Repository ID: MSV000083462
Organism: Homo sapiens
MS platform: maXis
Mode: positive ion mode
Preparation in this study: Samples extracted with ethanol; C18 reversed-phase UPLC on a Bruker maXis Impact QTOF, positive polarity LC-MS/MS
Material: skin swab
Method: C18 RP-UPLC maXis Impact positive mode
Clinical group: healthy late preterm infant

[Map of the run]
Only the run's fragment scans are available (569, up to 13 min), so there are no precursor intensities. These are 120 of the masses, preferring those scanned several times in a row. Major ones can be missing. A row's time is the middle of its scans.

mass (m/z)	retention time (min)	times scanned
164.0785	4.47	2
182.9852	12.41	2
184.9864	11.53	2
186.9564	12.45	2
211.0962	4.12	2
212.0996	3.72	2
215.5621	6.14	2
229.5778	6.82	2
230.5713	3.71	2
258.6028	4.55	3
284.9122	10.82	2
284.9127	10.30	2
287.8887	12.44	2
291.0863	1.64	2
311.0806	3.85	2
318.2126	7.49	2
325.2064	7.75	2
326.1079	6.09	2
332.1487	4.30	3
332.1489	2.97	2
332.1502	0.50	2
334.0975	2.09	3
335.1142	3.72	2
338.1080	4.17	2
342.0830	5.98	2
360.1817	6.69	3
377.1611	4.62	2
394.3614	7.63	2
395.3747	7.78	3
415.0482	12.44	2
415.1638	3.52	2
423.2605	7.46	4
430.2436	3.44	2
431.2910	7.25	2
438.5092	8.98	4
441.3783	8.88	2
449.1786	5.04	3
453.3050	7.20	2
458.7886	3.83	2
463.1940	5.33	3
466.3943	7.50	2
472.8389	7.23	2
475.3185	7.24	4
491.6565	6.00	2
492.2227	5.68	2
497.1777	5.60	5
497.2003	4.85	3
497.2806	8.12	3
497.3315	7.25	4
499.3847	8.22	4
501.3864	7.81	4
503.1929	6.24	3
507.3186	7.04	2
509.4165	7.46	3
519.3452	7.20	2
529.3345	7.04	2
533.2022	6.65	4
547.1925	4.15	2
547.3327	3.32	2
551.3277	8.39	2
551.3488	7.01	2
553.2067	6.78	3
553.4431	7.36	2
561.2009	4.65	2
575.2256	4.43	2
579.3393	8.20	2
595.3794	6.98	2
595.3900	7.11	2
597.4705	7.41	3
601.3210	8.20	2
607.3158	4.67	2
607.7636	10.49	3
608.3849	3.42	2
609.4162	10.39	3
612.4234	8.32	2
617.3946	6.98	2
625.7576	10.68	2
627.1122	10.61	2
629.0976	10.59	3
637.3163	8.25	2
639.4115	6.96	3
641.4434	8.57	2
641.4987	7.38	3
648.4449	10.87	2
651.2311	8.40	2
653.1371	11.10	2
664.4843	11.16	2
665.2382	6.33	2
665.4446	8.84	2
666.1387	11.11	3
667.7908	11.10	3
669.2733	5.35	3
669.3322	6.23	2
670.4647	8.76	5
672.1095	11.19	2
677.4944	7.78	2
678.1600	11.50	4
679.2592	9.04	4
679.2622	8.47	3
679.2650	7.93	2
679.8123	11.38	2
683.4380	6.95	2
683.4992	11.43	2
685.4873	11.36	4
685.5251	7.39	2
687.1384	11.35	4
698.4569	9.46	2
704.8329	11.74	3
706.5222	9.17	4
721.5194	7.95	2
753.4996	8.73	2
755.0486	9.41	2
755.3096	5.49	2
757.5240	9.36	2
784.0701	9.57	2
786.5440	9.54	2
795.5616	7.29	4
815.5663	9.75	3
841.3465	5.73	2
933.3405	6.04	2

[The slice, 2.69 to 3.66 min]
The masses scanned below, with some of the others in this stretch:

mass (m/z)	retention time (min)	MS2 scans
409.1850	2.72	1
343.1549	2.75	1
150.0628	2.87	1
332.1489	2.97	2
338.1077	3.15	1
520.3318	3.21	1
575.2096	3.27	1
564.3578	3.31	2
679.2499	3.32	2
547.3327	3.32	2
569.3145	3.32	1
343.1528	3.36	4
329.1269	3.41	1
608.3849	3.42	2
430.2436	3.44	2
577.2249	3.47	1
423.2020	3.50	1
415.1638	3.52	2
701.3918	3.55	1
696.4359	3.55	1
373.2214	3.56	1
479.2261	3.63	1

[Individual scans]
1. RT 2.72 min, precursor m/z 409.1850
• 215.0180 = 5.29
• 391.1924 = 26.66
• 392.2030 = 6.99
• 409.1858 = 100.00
Tentative composition C19H30NaO8+. A better scan would help confirm this.

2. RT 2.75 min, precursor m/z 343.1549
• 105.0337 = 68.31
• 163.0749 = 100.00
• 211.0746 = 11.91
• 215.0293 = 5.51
Tentatively Di(propylene glycol) dibenzoate, CC(COCC(C)OC(=O)c1ccccc1)OC(=O)c1ccccc1 (C20H22O5, [M+H]+). Class: Benzene and substituted derivatives.
Possible structures for C20H22O5 [M+H]+ (probability): Di(propylene glycol) dibenzoate, CC(COCC(C)OC(=O)c1ccccc1)OC(=O)c1ccccc1 0.58 | 3-(3-benzoyloxypropoxy)propyl benzoate, O=C(OCCCOCCCOC(=O)c1ccccc1)c1ccccc1 0.17 | 2-(2-benzoyloxypropoxy)propyl benzoate, CC(COC(=O)c1ccccc1)OCC(C)OC(=O)c1ccccc1 0.11 | 3-(2-benzoyloxypropoxy)propyl benzoate, CC(COCCCOC(=O)c1ccccc1)OC(=O)c1ccccc1 0.08 | not listed 0.06
Fragment ions: 105.0337: C7H5O+ | 163.0749: C10H11O2+ | 211.0746: C14H11O2+

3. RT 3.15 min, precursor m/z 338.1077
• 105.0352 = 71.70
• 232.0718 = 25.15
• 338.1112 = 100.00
[M+Na]+ of C18H18O5, probably Diethylene glycol dibenzoate, O=C(OCCOCCOC(=O)c1ccccc1)c1ccccc1. What was isolated is the M+1 isotope of that ion.

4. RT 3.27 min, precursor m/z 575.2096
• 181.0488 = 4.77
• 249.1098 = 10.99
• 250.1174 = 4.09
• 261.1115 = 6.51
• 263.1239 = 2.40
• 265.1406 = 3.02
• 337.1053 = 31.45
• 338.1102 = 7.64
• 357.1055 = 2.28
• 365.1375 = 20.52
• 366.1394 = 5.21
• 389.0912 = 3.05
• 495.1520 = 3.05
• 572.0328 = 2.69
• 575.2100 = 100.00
Likely Lyoniside, COc1cc(C2c3c(cc(OC)c(O)c3OC)CC(CO)C2COC2OCC(O)C(O)C2O)cc(OC)c1O or a close isomer (C27H36O12, [M+Na]+). A better scan would help confirm this.
Possible structures for C27H36O12 [M+Na]+ (probability): Lyoniside, COc1cc(C2c3c(cc(OC)c(O)c3OC)CC(CO)C2COC2OCC(O)C(O)C2O)cc(OC)c1O 0.21 | COc1cc(C2c3c(cc(OC)c(OC4OCC(O)C(O)C4O)c3OC)CC(CO)C2CO)cc(OC)c1O 0.04 | not listed 0.75
Fragment ions: 263.1239: C13H20NaO4+ | 265.1406: C13H22NaO4+ | 337.1053: C18H18NaO5+ | 357.1055: C12H21O12+ | 365.1375: C20H22NaO5+ | 389.0912: C19H17O9+ | 575.2100: C27H36NaO12+ (precursor)

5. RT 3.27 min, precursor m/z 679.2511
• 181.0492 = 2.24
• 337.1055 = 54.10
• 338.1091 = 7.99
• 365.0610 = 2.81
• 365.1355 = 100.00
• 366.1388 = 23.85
Tentative composition C38H40NaO10+. This ion alone may not settle the call.

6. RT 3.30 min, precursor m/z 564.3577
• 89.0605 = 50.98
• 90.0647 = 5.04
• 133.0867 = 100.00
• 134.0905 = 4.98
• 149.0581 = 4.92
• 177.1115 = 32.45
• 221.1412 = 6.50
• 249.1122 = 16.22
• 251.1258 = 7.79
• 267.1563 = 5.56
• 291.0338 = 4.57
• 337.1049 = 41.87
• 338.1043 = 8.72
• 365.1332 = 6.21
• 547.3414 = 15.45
[M+NH4]+ of C24H50O13, probably dodecaethylene glycol, OCCOCCOCCOCCOCCOCCOCCOCCOCCOCCOCCOCCO. A better scan would help confirm this.
Possible structures for C24H50O13 [M+NH4]+ (probability): dodecaethylene glycol, OCCOCCOCCOCCOCCOCCOCCOCCOCCOCCOCCOCCO 0.76 | COC(COCCOCCOCCOCCOCCOCCOCCOCCOCCOCCO)OC 0.08 | OCCOCCOCCOCCOCCOCCCCOCCOCCOCCOCCOCCOO 0.05 | not listed 0.11
Fragment ions: 89.0605: C4H9O2+ from *CCOCCO | 133.0867: C6H13O3+ from *CCOCCOCCO | 149.0581: C9H9O2+ | 177.1115: C8H17O4+ from *CCOCCOCCOCCO | 249.1122: C14H17O4+ | 251.1258: C14H19O4+ | 365.1332: C11H25O13+

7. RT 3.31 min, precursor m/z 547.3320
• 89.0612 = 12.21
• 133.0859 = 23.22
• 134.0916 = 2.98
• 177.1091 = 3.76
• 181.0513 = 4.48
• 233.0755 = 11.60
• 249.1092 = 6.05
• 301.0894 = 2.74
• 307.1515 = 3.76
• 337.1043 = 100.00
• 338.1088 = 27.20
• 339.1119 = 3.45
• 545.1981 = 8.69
Appears at about the same time as scan 6, and the two masses fit one molecule, C24H50O13, as [M+NH4]+ there and [M+H]+ here. That would make the ion C24H51O13+.

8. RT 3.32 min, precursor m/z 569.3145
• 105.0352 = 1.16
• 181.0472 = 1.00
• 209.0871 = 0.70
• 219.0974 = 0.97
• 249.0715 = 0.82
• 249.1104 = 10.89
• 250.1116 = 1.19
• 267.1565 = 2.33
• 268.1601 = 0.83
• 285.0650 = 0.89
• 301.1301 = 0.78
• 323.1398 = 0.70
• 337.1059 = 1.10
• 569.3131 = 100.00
Comes out with scan 6, and the two masses fit one molecule, C24H50O13, as [M+NH4]+ there and [M+Na]+ here. Tentatively dodecaethylene glycol, OCCOCCOCCOCCOCCOCCOCCOCCOCCOCCOCCOCCO (C24H50O13, [M+Na]+). This ion alone may not settle the call.
Fragment ions: 105.0352: C7H5O+ | 301.1301: C14H21O7+ | 569.3131: C24H50NaO13+ (precursor)

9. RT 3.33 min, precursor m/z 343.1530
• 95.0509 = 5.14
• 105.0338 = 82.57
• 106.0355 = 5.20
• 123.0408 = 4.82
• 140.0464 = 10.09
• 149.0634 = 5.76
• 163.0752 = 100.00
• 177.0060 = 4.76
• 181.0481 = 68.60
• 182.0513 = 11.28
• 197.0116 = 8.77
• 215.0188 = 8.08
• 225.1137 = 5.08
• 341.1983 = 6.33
Likely Di(propylene glycol) dibenzoate, CC(COCC(C)OC(=O)c1ccccc1)OC(=O)c1ccccc1 or a close isomer (C20H22O5, [M+H]+). Class: Benzene and substituted derivatives. A better scan would help confirm this.
Possible structures for C20H22O5 [M+H]+ (probability): Di(propylene glycol) dibenzoate, CC(COCC(C)OC(=O)c1ccccc1)OC(=O)c1ccccc1 0.33 | 3-(3-benzoyloxypropoxy)propyl benzoate, O=C(OCCCOCCCOC(=O)c1ccccc1)c1ccccc1 0.13 | 2-(2-benzoyloxypropoxy)propyl benzoate, CC(COC(=O)c1ccccc1)OCC(C)OC(=O)c1ccccc1 0.13 | 2-(1-benzoyloxypropan-2-yloxy)propyl benzoate, CC(COC(=O)c1ccccc1)OC(C)COC(=O)c1ccccc1 0.03 | not listed 0.38
Fragment ions: 95.0509: C6H7O+ | 105.0338: C7H5O+ | 163.0752: C10H11O2+ | 181.0481: C9H9O4+ | 225.1137: C12H17O4+

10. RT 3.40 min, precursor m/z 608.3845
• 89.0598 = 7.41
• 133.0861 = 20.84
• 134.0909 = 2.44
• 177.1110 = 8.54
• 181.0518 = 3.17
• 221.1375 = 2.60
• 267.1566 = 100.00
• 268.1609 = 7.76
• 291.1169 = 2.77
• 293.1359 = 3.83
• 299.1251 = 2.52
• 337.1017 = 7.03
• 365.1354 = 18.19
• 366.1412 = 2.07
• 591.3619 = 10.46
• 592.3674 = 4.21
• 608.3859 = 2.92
[M+NH4]+ of C26H54O14, probably HO-PEG13-OH, OCCOCCOCCOCCOCCOCCOCCOCCOCCOCCOCCOCCOCCO. Class: Organooxygen compounds.
Possible structures for C26H54O14 [M+NH4]+ (probability): HO-PEG13-OH, OCCOCCOCCOCCOCCOCCOCCOCCOCCOCCOCCOCCOCCO 0.70 | not listed 0.30
Fragment ions: 89.0598: C4H9O2+ from *CCOCCO | 133.0861: C6H13O3+ from *CCOCCOCCO | 177.1110: C8H17O4+ from *CCOCCOCCOCCO | 267.1566: C15H23O4+ | 337.1017: C9H21O13+ | 591.3619: C26H55O14+ | 608.3859: C26H58NO14+ (precursor)

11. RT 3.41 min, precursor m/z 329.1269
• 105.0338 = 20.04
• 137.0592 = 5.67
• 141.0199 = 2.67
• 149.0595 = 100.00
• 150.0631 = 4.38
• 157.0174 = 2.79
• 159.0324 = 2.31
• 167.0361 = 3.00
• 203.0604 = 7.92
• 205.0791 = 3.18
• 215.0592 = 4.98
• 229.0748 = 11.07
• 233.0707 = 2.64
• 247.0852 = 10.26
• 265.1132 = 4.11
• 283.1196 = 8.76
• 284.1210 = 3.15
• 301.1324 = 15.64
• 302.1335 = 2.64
Losses from the precursor: CO to 301.1324. Tentative formulas, best first: C14H22N2O5P+, score 0.09. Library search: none.

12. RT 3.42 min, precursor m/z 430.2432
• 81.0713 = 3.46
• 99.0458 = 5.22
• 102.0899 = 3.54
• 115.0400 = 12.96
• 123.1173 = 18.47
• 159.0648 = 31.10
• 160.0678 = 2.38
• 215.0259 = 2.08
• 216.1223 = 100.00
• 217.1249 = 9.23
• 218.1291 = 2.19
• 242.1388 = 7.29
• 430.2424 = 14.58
[M+H]+ of C21H35NO8, probably COC(=O)CCC(=O)OCCN1C(C)(C)CC(OC(=O)CCC(=O)OC)CC1(C)C. Class: Carboxylic acids and derivatives.
Possible structures for C21H35NO8 [M+H]+ (probability): COC(=O)CCC(=O)OCCN1C(C)(C)CC(OC(=O)CCC(=O)OC)CC1(C)C 0.78 | not listed 0.22
Fragment ions: 99.0458: C5H7O2+ | 115.0400: C5H7O3+ from *C(=O)CCC(=O)OC | 123.1173: C9H15+ | 159.0648: C7H11O4+ from *CCOC(=O)CCC(=O)OC | 216.1223: C10H18NO4+ | 242.1388: C12H20NO4+ | 430.2424: C21H36NO8+ (precursor)

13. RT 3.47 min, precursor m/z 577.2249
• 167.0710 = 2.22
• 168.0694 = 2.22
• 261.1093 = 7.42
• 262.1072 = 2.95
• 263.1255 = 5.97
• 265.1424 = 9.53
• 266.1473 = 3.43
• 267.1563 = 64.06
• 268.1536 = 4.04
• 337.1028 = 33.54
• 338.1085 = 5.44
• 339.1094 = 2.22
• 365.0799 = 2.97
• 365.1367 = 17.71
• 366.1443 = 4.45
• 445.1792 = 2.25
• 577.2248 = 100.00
Tentative composition C27H38NaO12+.
Possible structures for C27H38O12 [M+Na]+ (probability): Ssioriside, COc1cc(CC(CO)C(COC2OCC(O)C(O)C2O)Cc2cc(OC)c(O)c(OC)c2)cc(OC)c1O 0.44 | not listed 0.56
Fragment ions: 261.1093: C13H18NaO4+ | 267.1563: C13H24NaO4+ | 337.1028: C18H18NaO5+ | 365.1367: C20H22NaO5+ | 577.2248: C27H38NaO12+ (precursor)

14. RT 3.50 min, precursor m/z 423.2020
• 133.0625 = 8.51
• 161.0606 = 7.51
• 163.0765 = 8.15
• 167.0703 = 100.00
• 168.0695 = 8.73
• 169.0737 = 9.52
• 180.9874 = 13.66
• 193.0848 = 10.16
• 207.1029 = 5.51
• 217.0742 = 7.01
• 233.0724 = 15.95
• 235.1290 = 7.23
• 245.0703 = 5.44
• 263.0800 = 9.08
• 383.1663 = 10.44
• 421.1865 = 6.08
Tentatively 5,5'-Dimethoxysecoisolariciresinol, COc1cc(CC(CO)C(CO)Cc2cc(OC)c(O)c(OC)c2)cc(OC)c1O (C22H30O8, [M+H]+).
Possible structures for C22H30O8 [M+H]+ (probability): 5,5'-Dimethoxysecoisolariciresinol, COc1cc(CC(CO)C(CO)Cc2cc(OC)c(O)c(OC)c2)cc(OC)c1O 0.51 | COc1cc(CC(O)C(O)CC(O)CCc2cc(OC)c(O)c(OC)c2)ccc1O 0.03 | not listed 0.46
Fragment ions: 161.0606: C10H9O2+ | 163.0765: C10H11O2+ | 167.0703: C9H11O3+ | 193.0848: C11H13O3+ | 207.1029: C12H15O3+ | 383.1663: C19H27O8+

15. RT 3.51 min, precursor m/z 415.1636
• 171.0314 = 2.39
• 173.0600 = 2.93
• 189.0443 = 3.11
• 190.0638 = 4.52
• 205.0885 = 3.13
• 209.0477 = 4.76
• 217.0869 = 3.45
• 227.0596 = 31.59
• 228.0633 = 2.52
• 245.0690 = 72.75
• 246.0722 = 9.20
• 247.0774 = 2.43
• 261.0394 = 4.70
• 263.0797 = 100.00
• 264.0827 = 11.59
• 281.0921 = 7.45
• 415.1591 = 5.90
Tentative composition C19H27O10+. May be an in-source fragment.

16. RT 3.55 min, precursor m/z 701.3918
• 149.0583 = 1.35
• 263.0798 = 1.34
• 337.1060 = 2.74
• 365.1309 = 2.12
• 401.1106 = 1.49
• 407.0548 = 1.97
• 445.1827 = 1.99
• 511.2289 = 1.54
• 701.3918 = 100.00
Composition C30H62NaO16+; not identified further. This ion alone may not settle the call.

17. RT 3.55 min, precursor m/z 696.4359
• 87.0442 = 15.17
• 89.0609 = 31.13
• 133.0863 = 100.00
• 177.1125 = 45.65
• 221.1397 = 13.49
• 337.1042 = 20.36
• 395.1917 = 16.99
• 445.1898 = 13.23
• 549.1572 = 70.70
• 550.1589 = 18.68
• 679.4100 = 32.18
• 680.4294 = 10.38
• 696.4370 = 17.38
Tentatively HO-PEG15-OH, OCCOCCOCCOCCOCCOCCOCCOCCOCCOCCOCCOCCOCCOCCOCCO (C30H62O16, [M+NH4]+). Class: Organooxygen compounds.
Possible structures for C30H62O16 [M+NH4]+ (probability): HO-PEG15-OH, OCCOCCOCCOCCOCCOCCOCCOCCOCCOCCOCCOCCOCCOCCOCCO 0.53 | not listed 0.47
Fragment ions: 87.0442: C4H7O2+ | 89.0609: C4H9O2+ | 133.0863: C6H13O3+ | 177.1125: C8H17O4+ | 221.1397: C10H21O5+ | 679.4100: C30H63O16+ | 696.4370: C30H66NO16+ (precursor)

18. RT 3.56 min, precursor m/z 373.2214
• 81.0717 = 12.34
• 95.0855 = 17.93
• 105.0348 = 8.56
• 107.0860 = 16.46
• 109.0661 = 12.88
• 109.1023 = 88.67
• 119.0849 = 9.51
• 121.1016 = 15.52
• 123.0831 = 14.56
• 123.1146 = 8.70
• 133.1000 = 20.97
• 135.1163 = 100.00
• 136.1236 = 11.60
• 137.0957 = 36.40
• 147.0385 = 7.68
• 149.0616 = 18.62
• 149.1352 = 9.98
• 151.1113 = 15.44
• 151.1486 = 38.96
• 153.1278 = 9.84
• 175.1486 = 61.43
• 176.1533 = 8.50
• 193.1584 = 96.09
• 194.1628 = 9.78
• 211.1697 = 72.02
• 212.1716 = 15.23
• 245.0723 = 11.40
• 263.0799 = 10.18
Likely formula C19H32O7 ([M+H]+, ion C19H33O7+). Class: Fatty Acyls.
Possible structures for C19H32O7 [M+H]+ (probability): CC1=CC(=O)CC(C)(C)C1CCC(C)OC1OC(CO)C(O)C(O)C1O 0.12 | not listed 0.88
Fragment ions: 81.0717: C6H9+ | 95.0855: C7H11+ | 105.0348: C7H5O+ | 107.0860: C8H11+ | 109.0661: C7H9O+ | 109.1023: C8H13+ | 119.0849: C9H11+ | 121.1016: C9H13+ | 133.1000: C10H13+ | 135.1163: C10H15+ | 137.0957: C9H13O+ | 149.0616: C9H9O2+ | 151.1113: C10H15O+ | 151.1486: C11H19+ | 153.1278: C10H17O+ | 175.1486: C13H19+ | 193.1584: C13H21O+ | 211.1697: C13H23O2+

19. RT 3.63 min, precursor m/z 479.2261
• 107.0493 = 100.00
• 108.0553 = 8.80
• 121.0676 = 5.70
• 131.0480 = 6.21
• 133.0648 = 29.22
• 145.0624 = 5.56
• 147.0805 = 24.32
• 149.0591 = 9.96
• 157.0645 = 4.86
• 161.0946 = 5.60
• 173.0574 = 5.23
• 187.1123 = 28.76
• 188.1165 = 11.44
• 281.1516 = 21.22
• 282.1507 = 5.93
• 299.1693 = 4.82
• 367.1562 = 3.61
Tentatively OCC1OC(OC(CCc2ccc(O)cc2)CC(O)CCc2ccc(O)cc2)C(O)C(O)C1O or a related isomer (C25H34O9, [M+H]+).
Possible structures for C25H34O9 [M+H]+ (probability): OCC1OC(OC(CCc2ccc(O)cc2)CC(O)CCc2ccc(O)cc2)C(O)C(O)C1O 0.24 | not listed 0.76
Fragment ions: 107.0493: C7H7O+ | 131.0480: C9H7O+ | 133.0648: C9H9O+ | 147.0805: C10H11O+ | 149.0591: C9H9O2+ | 157.0645: C11H9O+ | 161.0946: C11H13O+ | 187.1123: C13H15O+ | 281.1516: C19H21O2+ | 299.1693: C12H27O8+

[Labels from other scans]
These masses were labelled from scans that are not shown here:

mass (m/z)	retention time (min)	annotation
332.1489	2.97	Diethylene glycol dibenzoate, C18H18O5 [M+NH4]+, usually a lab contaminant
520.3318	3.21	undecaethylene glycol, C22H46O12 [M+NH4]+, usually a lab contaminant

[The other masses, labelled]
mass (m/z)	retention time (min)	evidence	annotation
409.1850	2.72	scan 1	tentatively C19H30NaO8+
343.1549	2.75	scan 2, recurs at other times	tentatively Di(propylene glycol) dibenzoate, C20H22O5 [M+H]+, usually a lab contaminant (perhaps background, or a peak's tail)
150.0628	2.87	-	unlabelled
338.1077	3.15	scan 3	perhaps an isotope peak of C18H18NaO5+
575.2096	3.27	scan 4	likely Lyoniside or an isomer, C27H36O12 [M+Na]+
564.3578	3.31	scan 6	likely dodecaethylene glycol, C24H50O13 [M+NH4]+, usually a lab contaminant
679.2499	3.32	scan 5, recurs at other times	tentatively C38H40NaO10+ (perhaps background, or a peak's tail)
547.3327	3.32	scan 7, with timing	probably [M+H]+ of the molecule that gives 564.3578 (likely dodecaethylene glycol), usually a lab contaminant
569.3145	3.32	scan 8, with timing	probably [M+Na]+ of the molecule that gives 564.3578 (likely dodecaethylene glycol), usually a lab contaminant
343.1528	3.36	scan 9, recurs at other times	likely Di(propylene glycol) dibenzoate or an isomer, C20H22O5 [M+H]+, usually a lab contaminant (perhaps background, or a peak's tail)
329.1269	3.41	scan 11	unlabelled
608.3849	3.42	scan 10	likely HO-PEG13-OH, C26H54O14 [M+NH4]+, usually a lab contaminant
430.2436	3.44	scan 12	likely COC(=O)CCC(=O)OCCN1C(C)(C)CC(OC(=O)CCC(=O)OC)CC1(C)C, C21H35NO8 [M+H]+, usually a lab contaminant
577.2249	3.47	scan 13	tentatively C27H38NaO12+
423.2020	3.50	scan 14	tentatively 5,5'-Dimethoxysecoisolariciresinol, C22H30O8 [M+H]+
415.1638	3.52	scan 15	tentatively C19H27O10+
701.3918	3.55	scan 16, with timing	probably [M+Na]+ of the molecule that gives 696.4359 (tentatively HO-PEG15-OH), usually a lab contaminant
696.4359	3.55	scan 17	tentatively HO-PEG15-OH, C30H62O16 [M+NH4]+, usually a lab contaminant
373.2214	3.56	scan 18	probably C19H32O7 [M+H]+
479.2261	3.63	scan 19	tentatively OCC1OC(OC(CCc2ccc(O)cc2)CC(O)CCc2ccc(O)cc2)C(O)C(O)C1O or an isomer, C25H34O9 [M+H]+

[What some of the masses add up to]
- At 3.31 min, 3 masses probably come from one molecule, likely dodecaethylene glycol (C24H50O13), usually a lab contaminant: 564.3578 [M+NH4]+, 547.3327 [M+H]+ and 569.3145 [M+Na]+.
- At 3.55 min, 2 masses probably come from one molecule, tentatively HO-PEG15-OH (C30H62O16), usually a lab contaminant: 696.4359 [M+NH4]+ and 701.3918 [M+Na]+.